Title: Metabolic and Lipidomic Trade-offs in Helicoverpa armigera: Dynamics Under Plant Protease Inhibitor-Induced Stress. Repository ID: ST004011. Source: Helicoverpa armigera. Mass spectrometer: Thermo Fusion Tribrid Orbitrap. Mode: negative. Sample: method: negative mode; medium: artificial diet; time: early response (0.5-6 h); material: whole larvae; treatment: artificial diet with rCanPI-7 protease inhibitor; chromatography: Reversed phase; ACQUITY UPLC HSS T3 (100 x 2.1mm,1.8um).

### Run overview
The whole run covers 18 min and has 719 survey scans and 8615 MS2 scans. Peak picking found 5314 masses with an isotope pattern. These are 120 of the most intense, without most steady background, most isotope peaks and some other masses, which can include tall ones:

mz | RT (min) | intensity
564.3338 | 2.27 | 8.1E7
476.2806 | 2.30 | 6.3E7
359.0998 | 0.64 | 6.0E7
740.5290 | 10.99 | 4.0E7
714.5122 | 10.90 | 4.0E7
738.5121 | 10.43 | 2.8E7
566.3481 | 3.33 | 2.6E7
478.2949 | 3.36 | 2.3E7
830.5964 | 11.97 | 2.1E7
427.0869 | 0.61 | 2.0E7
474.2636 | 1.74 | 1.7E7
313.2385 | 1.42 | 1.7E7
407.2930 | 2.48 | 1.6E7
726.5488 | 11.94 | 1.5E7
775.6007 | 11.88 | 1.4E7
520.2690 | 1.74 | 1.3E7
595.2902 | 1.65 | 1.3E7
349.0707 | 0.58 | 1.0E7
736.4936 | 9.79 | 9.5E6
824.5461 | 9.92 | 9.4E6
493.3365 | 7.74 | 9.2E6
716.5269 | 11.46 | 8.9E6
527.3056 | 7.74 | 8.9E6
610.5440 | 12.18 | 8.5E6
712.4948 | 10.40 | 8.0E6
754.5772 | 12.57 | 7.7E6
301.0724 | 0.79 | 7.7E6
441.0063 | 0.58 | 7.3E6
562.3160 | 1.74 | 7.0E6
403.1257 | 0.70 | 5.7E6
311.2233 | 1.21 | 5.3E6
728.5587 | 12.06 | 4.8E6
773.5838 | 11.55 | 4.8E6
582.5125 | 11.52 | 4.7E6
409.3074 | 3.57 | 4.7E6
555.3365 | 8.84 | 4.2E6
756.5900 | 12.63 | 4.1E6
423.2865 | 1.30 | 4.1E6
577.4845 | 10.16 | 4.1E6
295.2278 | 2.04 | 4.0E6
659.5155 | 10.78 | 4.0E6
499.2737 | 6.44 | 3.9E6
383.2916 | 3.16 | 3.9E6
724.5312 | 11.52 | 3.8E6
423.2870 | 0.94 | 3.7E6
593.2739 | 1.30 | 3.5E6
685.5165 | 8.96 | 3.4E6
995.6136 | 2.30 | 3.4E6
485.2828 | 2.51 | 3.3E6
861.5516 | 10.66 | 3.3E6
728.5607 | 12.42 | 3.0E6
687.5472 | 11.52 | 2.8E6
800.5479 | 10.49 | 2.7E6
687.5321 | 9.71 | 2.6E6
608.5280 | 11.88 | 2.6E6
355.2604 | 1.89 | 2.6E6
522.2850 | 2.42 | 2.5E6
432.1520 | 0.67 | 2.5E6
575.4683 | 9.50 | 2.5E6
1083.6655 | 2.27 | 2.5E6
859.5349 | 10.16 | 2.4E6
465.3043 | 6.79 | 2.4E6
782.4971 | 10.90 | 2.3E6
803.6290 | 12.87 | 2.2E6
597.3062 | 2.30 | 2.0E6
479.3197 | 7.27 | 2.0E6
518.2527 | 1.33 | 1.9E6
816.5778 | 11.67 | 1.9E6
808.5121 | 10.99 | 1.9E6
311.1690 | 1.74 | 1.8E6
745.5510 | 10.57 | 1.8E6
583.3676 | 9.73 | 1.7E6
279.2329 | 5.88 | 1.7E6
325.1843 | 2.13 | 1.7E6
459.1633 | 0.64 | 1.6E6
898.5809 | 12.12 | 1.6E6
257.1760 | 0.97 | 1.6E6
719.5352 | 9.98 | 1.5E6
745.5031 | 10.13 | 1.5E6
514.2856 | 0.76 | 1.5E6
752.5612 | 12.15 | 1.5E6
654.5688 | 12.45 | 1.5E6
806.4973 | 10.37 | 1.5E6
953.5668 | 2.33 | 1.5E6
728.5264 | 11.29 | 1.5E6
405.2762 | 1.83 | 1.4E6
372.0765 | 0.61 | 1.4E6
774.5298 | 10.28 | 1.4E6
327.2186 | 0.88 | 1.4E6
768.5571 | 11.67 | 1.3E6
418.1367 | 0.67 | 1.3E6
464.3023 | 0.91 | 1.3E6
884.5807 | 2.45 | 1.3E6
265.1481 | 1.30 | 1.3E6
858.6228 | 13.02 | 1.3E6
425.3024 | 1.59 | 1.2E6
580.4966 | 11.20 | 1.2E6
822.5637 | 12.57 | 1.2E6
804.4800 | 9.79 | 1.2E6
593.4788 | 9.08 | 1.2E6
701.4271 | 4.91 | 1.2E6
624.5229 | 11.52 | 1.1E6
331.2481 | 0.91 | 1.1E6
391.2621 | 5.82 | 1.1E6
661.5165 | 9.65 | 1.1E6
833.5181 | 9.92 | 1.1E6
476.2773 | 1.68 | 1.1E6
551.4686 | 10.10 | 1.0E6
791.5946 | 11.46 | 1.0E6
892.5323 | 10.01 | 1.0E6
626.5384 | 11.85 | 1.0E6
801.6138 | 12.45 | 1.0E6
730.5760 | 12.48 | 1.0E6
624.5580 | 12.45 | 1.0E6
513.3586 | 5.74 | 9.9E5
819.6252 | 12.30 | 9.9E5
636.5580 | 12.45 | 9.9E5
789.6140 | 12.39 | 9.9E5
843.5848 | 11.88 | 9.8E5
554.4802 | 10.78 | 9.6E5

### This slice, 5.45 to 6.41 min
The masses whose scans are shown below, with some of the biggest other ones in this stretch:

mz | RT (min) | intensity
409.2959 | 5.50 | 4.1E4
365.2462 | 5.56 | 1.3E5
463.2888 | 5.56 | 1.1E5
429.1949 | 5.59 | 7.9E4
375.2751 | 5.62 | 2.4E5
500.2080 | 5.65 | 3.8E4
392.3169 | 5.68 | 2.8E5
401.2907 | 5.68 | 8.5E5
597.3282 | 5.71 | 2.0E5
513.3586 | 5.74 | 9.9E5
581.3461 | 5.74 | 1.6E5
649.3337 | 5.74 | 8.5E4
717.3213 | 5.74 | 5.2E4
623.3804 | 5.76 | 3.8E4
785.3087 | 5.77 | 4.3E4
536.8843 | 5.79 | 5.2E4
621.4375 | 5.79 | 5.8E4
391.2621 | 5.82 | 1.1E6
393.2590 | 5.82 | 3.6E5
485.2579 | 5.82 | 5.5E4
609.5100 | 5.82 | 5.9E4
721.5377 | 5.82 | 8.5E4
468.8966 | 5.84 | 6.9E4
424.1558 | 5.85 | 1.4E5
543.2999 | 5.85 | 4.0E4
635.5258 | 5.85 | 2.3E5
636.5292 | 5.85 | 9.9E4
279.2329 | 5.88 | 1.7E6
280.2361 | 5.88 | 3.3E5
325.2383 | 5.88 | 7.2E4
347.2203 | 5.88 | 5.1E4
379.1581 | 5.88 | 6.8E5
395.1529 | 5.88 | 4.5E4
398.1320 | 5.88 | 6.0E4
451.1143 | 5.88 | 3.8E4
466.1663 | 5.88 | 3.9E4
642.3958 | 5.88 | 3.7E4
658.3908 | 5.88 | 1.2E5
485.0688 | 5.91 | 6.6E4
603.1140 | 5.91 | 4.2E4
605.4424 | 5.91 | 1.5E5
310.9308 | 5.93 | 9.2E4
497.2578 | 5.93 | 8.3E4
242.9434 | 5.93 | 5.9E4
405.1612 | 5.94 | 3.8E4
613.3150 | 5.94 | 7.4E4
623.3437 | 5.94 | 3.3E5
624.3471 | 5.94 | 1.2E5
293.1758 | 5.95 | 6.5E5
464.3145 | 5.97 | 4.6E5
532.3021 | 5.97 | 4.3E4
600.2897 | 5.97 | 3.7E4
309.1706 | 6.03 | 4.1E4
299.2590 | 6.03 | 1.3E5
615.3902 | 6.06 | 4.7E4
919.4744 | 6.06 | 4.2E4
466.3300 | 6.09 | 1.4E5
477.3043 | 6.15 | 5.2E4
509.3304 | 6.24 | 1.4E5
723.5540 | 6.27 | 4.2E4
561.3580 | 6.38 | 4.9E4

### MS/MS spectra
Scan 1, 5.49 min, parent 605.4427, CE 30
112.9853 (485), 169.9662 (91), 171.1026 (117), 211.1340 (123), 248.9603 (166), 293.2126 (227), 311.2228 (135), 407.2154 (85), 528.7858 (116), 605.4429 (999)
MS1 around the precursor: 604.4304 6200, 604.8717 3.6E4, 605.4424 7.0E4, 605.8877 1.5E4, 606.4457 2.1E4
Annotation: Best ion formula, uncertain: C36H61O7-. A better scan would help confirm this.

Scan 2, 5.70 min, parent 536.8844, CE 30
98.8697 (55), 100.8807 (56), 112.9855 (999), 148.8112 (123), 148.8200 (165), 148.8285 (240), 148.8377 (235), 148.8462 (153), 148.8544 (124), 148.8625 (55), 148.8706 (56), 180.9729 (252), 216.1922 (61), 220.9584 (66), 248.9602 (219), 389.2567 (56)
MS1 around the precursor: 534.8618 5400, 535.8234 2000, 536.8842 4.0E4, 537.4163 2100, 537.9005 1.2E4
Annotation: Reads as inorganic or metal-containing ion. Estimated probability 0.80.

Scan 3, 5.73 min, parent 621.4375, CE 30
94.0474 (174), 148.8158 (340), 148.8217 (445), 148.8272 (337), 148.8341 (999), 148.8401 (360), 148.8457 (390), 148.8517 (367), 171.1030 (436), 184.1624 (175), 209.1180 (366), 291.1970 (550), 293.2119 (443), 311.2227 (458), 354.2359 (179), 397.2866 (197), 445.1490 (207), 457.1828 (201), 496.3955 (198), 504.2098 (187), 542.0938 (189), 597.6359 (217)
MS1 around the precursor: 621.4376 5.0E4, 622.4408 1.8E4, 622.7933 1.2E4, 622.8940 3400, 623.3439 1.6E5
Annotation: Best ion formula, uncertain: C36H61O8-. Some main peaks are unassigned, so the spectrum may be mixed.

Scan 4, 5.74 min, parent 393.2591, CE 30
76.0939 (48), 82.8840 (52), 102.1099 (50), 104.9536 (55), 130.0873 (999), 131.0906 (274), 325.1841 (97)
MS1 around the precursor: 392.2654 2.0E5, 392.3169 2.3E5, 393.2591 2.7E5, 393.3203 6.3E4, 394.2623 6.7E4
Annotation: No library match. Tentative formulas, best first: C22H37N2O2S- 0.32.

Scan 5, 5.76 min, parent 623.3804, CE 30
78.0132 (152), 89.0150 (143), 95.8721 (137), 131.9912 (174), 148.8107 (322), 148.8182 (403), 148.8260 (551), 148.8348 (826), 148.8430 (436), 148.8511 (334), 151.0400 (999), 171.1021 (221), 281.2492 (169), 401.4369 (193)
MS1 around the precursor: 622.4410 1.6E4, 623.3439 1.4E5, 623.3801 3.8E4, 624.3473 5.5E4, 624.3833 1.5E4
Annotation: Best ion formula, uncertain: C34H55O10-. A better scan would help confirm this. Some main peaks are unassigned, so the spectrum may be mixed. The spectrum may be mixed.

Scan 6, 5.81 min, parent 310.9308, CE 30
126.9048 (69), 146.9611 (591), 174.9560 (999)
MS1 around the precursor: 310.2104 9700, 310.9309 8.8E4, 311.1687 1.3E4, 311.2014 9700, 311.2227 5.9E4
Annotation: Reads as inorganic or metal-containing ion. Estimated probability 0.80. The spectrum may be mixed.

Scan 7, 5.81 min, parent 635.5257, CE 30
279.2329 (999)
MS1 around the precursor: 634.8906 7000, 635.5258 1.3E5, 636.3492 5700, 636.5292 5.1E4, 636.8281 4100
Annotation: Best ion formula, uncertain: C39H71O6-. A better scan would help confirm this. Estimated probability 0.82.
Peaks:
- 279.2329: C18H31O2-

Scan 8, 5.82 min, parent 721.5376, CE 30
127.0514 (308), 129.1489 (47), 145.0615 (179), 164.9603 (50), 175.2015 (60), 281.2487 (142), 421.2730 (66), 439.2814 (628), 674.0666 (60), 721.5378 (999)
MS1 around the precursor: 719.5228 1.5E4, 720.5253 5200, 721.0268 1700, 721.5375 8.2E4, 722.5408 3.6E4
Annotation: Best ion formula, uncertain: C41H73N2O8-. Estimated probability 0.64.
Peaks:
- 721.5378: C41H73N2O8- precursor
- 439.2814: C23H39N2O6-
- 421.2730: C23H37N2O5-
- 281.2487: C18H33O2-
- 145.0615: C5H9N2O3-
- 127.0514: C5H7N2O2-

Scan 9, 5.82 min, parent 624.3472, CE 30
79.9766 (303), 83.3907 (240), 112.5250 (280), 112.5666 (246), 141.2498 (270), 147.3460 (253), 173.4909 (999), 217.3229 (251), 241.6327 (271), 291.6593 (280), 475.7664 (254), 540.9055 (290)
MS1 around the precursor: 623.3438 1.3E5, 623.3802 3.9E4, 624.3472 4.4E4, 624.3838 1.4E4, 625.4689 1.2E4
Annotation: Best ion formula, uncertain: C33H51O11-. The selected precursor is its M+1 isotope peak.

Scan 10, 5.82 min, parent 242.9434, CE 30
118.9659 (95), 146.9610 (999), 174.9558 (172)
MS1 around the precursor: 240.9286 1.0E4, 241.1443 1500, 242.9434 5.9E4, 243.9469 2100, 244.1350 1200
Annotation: Reads as inorganic or metal-containing ion. A better scan would help confirm this. Estimated probability 0.78.

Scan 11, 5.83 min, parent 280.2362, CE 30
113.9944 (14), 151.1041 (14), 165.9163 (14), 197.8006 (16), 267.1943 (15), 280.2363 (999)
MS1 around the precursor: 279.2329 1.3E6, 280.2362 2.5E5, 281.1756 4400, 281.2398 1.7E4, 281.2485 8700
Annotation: Composition C18H31O2-; not identified further. The selected precursor is its M+1 isotope peak.

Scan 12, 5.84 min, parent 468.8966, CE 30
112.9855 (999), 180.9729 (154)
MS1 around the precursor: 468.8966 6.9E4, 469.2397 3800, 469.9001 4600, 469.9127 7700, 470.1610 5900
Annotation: Reads as inorganic or metal-containing ion. Estimated probability 0.65.

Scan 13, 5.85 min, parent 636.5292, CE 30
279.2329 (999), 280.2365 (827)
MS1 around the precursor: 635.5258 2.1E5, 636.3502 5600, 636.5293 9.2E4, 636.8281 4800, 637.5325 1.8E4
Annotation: Composition C39H71O6-; not identified further. The selected precursor is its M+1 isotope peak. Estimated probability 0.91.

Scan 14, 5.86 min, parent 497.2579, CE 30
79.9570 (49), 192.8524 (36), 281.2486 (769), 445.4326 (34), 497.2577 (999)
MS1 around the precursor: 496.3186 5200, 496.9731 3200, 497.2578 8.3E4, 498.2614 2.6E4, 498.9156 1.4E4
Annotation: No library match. Tentative formulas, best first: C26H41O7S- 0.51. Top candidate: [M-H]- of C26H42O7S.

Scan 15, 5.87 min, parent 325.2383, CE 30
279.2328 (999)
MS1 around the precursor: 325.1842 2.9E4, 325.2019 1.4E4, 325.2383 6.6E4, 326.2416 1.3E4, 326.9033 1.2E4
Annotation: Composition C19H33O4-; not identified further. Estimated probability 1.00.
Peaks:
- 279.2328: C18H31O2- (CH2O2 lost)

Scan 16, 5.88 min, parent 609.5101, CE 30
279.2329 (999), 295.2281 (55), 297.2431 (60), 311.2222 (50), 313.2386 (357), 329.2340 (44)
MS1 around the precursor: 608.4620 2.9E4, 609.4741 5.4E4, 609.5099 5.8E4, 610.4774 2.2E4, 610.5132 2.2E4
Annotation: Best ion formula, uncertain: C37H69O6-. Estimated probability 0.78.
Peaks:
- 329.2340: C18H33O5-
- 313.2386: C18H33O4-
- 311.2222: C18H31O4-
- 297.2431: C18H33O3-
- 295.2281: C18H31O3-
- 279.2329: C18H31O2-

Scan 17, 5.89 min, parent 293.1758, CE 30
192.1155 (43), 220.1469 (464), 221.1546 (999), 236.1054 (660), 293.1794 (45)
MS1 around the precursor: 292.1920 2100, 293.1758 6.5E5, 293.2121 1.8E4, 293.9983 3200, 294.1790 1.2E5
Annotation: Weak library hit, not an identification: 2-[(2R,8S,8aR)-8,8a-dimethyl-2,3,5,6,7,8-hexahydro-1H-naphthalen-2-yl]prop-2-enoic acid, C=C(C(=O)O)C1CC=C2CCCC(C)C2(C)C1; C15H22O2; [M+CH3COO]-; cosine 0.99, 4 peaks. Tentative formulas, best first: C17H25O4- 0.88.

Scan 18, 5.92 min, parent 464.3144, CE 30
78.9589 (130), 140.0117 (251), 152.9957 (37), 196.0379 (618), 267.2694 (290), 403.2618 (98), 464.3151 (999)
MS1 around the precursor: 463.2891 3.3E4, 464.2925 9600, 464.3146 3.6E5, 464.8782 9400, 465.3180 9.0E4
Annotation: Composition C23H47NO6P-; not identified further. Estimated probability 1.00.
Peaks:
- 464.3151: C23H47NO6P- precursor
- 403.2618: C21H40O5P- (C2H7NO lost)
- 267.2694: C18H35O-
- 196.0379: C5H11NO5P-
- 152.9957: C3H6O5P-
- 140.0117: C2H7NO4P-
- 78.9589: O3P-

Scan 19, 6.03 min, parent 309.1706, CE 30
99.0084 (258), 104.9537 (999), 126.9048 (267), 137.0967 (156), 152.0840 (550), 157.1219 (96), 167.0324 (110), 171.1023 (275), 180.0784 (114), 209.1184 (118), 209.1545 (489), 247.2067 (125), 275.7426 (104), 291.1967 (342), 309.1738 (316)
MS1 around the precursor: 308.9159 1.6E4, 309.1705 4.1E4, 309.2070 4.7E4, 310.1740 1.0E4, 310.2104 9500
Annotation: Best ion formula, uncertain: C17H25O5-. A better scan would help confirm this. Estimated probability 0.81. The spectrum may be mixed.
Peaks:
- 309.1738: C17H25O5- precursor
- 209.1545: C13H21O2-
- 209.1184: C12H17O3-
- 180.0784: C10H12O3-•
- 171.1023: C9H15O3-
- 152.0840: C9H12O2-•
- 137.0967: C9H13O-
- 99.0084: C4H3O3-

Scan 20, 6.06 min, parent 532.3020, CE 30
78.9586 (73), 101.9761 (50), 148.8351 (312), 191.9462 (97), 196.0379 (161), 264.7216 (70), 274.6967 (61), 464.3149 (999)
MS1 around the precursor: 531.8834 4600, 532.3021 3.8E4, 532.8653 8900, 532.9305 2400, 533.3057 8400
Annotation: A weak lead: LPE O-18:1, C23H48NO6P, [M-H+HCOONa]-. Another ion of the same compound would help confirm this. Estimated probability 0.51.
Peaks:
- 78.9586: O3P-

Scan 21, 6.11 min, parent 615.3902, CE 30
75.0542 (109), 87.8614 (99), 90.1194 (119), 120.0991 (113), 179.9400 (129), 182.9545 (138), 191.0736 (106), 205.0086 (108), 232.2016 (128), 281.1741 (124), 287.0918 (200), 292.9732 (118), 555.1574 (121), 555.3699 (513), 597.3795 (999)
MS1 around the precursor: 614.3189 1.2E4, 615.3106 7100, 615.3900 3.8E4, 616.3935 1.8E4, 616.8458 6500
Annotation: Best ion formula, uncertain: C36H55O8-. Estimated probability 0.79.
Peaks:
- 597.3795: C36H53O7- (H2O lost)
- 555.3699: C34H51O6- (C2H4O2 lost)
- 287.0918: C16H15O5-
- 281.1741: C16H25O4-

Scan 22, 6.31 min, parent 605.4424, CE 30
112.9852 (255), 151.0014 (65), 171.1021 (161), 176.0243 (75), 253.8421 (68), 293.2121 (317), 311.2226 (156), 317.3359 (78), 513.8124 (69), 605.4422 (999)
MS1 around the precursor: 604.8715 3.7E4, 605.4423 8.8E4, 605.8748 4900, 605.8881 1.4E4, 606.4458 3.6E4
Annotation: Best ion formula, uncertain: C36H61O7-. A better scan would help confirm this. Estimated probability 0.71.
Peaks:
- 605.4422: C36H61O7- precursor
- 311.2226: C18H31O4-
- 293.2121: C18H29O3-
- 171.1021: C9H15O3-

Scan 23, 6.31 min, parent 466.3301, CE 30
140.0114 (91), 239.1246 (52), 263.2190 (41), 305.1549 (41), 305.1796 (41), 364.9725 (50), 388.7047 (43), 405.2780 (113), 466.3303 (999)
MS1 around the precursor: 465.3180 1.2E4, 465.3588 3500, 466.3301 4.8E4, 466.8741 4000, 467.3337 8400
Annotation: Best ion formula, uncertain: C23H49NO6P-.

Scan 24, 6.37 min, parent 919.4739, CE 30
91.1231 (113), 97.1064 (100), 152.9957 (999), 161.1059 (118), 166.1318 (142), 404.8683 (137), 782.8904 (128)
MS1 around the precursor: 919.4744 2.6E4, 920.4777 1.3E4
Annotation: Best ion formula, uncertain: C45H77O15P2-. Estimated probability 0.68.
Candidates for C45H78O15P2 [M-H]-, with the chance of each:
- CCC=CC=CC=CC=CC=CCCCC(=O)OCC(O)COP(=O)(O)OCC(O)COP(=O)(O)OCC(O)COC(=O)CCCCCCCCCC=CCCCCCCCC: 8%
- CCC=CC=CC=CC=CC=CCCCCCC(=O)OCC(O)COP(=O)(O)OCC(O)COP(=O)(O)OCC(O)COC(=O)CCCCCCCCCC=CCCCCCC: 3%
- something else: 89%
Peaks:
- 152.9957: C3H6O5P-

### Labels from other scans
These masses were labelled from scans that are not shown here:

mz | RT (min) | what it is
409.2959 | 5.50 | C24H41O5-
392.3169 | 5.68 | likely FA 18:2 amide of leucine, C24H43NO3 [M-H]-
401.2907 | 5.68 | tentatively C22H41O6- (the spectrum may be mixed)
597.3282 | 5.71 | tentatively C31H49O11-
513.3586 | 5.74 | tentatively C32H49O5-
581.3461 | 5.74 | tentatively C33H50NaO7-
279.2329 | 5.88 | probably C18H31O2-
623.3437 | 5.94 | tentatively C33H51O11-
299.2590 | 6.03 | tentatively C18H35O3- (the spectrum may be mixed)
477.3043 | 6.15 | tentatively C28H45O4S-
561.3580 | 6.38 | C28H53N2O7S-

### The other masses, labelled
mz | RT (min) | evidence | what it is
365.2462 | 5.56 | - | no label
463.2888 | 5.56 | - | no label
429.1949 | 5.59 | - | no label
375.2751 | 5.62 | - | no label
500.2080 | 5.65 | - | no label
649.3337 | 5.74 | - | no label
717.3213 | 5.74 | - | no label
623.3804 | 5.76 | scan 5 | tentatively C34H55O10- (the spectrum may be mixed)
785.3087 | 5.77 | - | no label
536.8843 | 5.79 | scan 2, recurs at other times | probably an inorganic or metal-containing ion (perhaps background, or a peak's tail)
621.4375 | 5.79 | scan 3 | tentatively C36H61O8- (the spectrum may be mixed)
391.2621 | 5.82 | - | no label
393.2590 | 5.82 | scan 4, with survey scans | probably an isotope peak of 391.2621
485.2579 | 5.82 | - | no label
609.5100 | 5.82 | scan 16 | tentatively C37H69O6-
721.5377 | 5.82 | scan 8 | tentatively C41H73N2O8-
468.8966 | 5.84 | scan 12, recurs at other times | probably an inorganic or metal-containing ion (perhaps background, or a peak's tail)
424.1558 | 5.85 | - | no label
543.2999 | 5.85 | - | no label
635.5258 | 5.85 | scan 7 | tentatively C39H71O6-
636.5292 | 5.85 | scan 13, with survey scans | probably an isotope peak of 635.5258
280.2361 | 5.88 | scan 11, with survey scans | probably an isotope peak of 279.2329
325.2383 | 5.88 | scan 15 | C19H33O4-
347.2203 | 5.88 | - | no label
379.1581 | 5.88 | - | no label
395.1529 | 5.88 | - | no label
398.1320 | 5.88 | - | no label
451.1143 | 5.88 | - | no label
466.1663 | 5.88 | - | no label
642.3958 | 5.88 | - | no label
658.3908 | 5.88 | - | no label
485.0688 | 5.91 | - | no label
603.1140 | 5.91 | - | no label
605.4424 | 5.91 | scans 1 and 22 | tentatively C36H61O7-
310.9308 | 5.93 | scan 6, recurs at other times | probably an inorganic or metal-containing ion (perhaps background, or a peak's tail)
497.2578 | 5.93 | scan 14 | no label
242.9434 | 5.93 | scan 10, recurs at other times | probably an inorganic or metal-containing ion (perhaps background, or a peak's tail)
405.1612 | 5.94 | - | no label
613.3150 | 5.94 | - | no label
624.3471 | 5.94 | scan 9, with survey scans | probably an isotope peak of 623.3437
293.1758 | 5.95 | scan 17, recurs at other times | no label (perhaps background, or a peak's tail)
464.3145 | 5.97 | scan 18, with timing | probably [M-H]- of the molecule that gives 532.3021 (tentatively LPE O-18:1)
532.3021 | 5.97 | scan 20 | tentatively LPE O-18:1, C23H48NO6P [M-H+HCOONa]-
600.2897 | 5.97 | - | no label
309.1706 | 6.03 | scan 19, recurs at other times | tentatively C17H25O5- (the spectrum may be mixed) (perhaps background, or a peak's tail)
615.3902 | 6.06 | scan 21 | tentatively C36H55O8-
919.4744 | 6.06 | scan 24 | tentatively C45H77O15P2-
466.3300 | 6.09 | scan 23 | tentatively C23H49NO6P-
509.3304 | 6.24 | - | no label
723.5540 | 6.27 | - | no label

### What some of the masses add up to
- At 5.97 min, 2 masses probably come from one molecule, tentatively LPE O-18:1 (C23H48NO6P): 532.3021 [M-H+HCOONa]- and 464.3145 [M-H]-.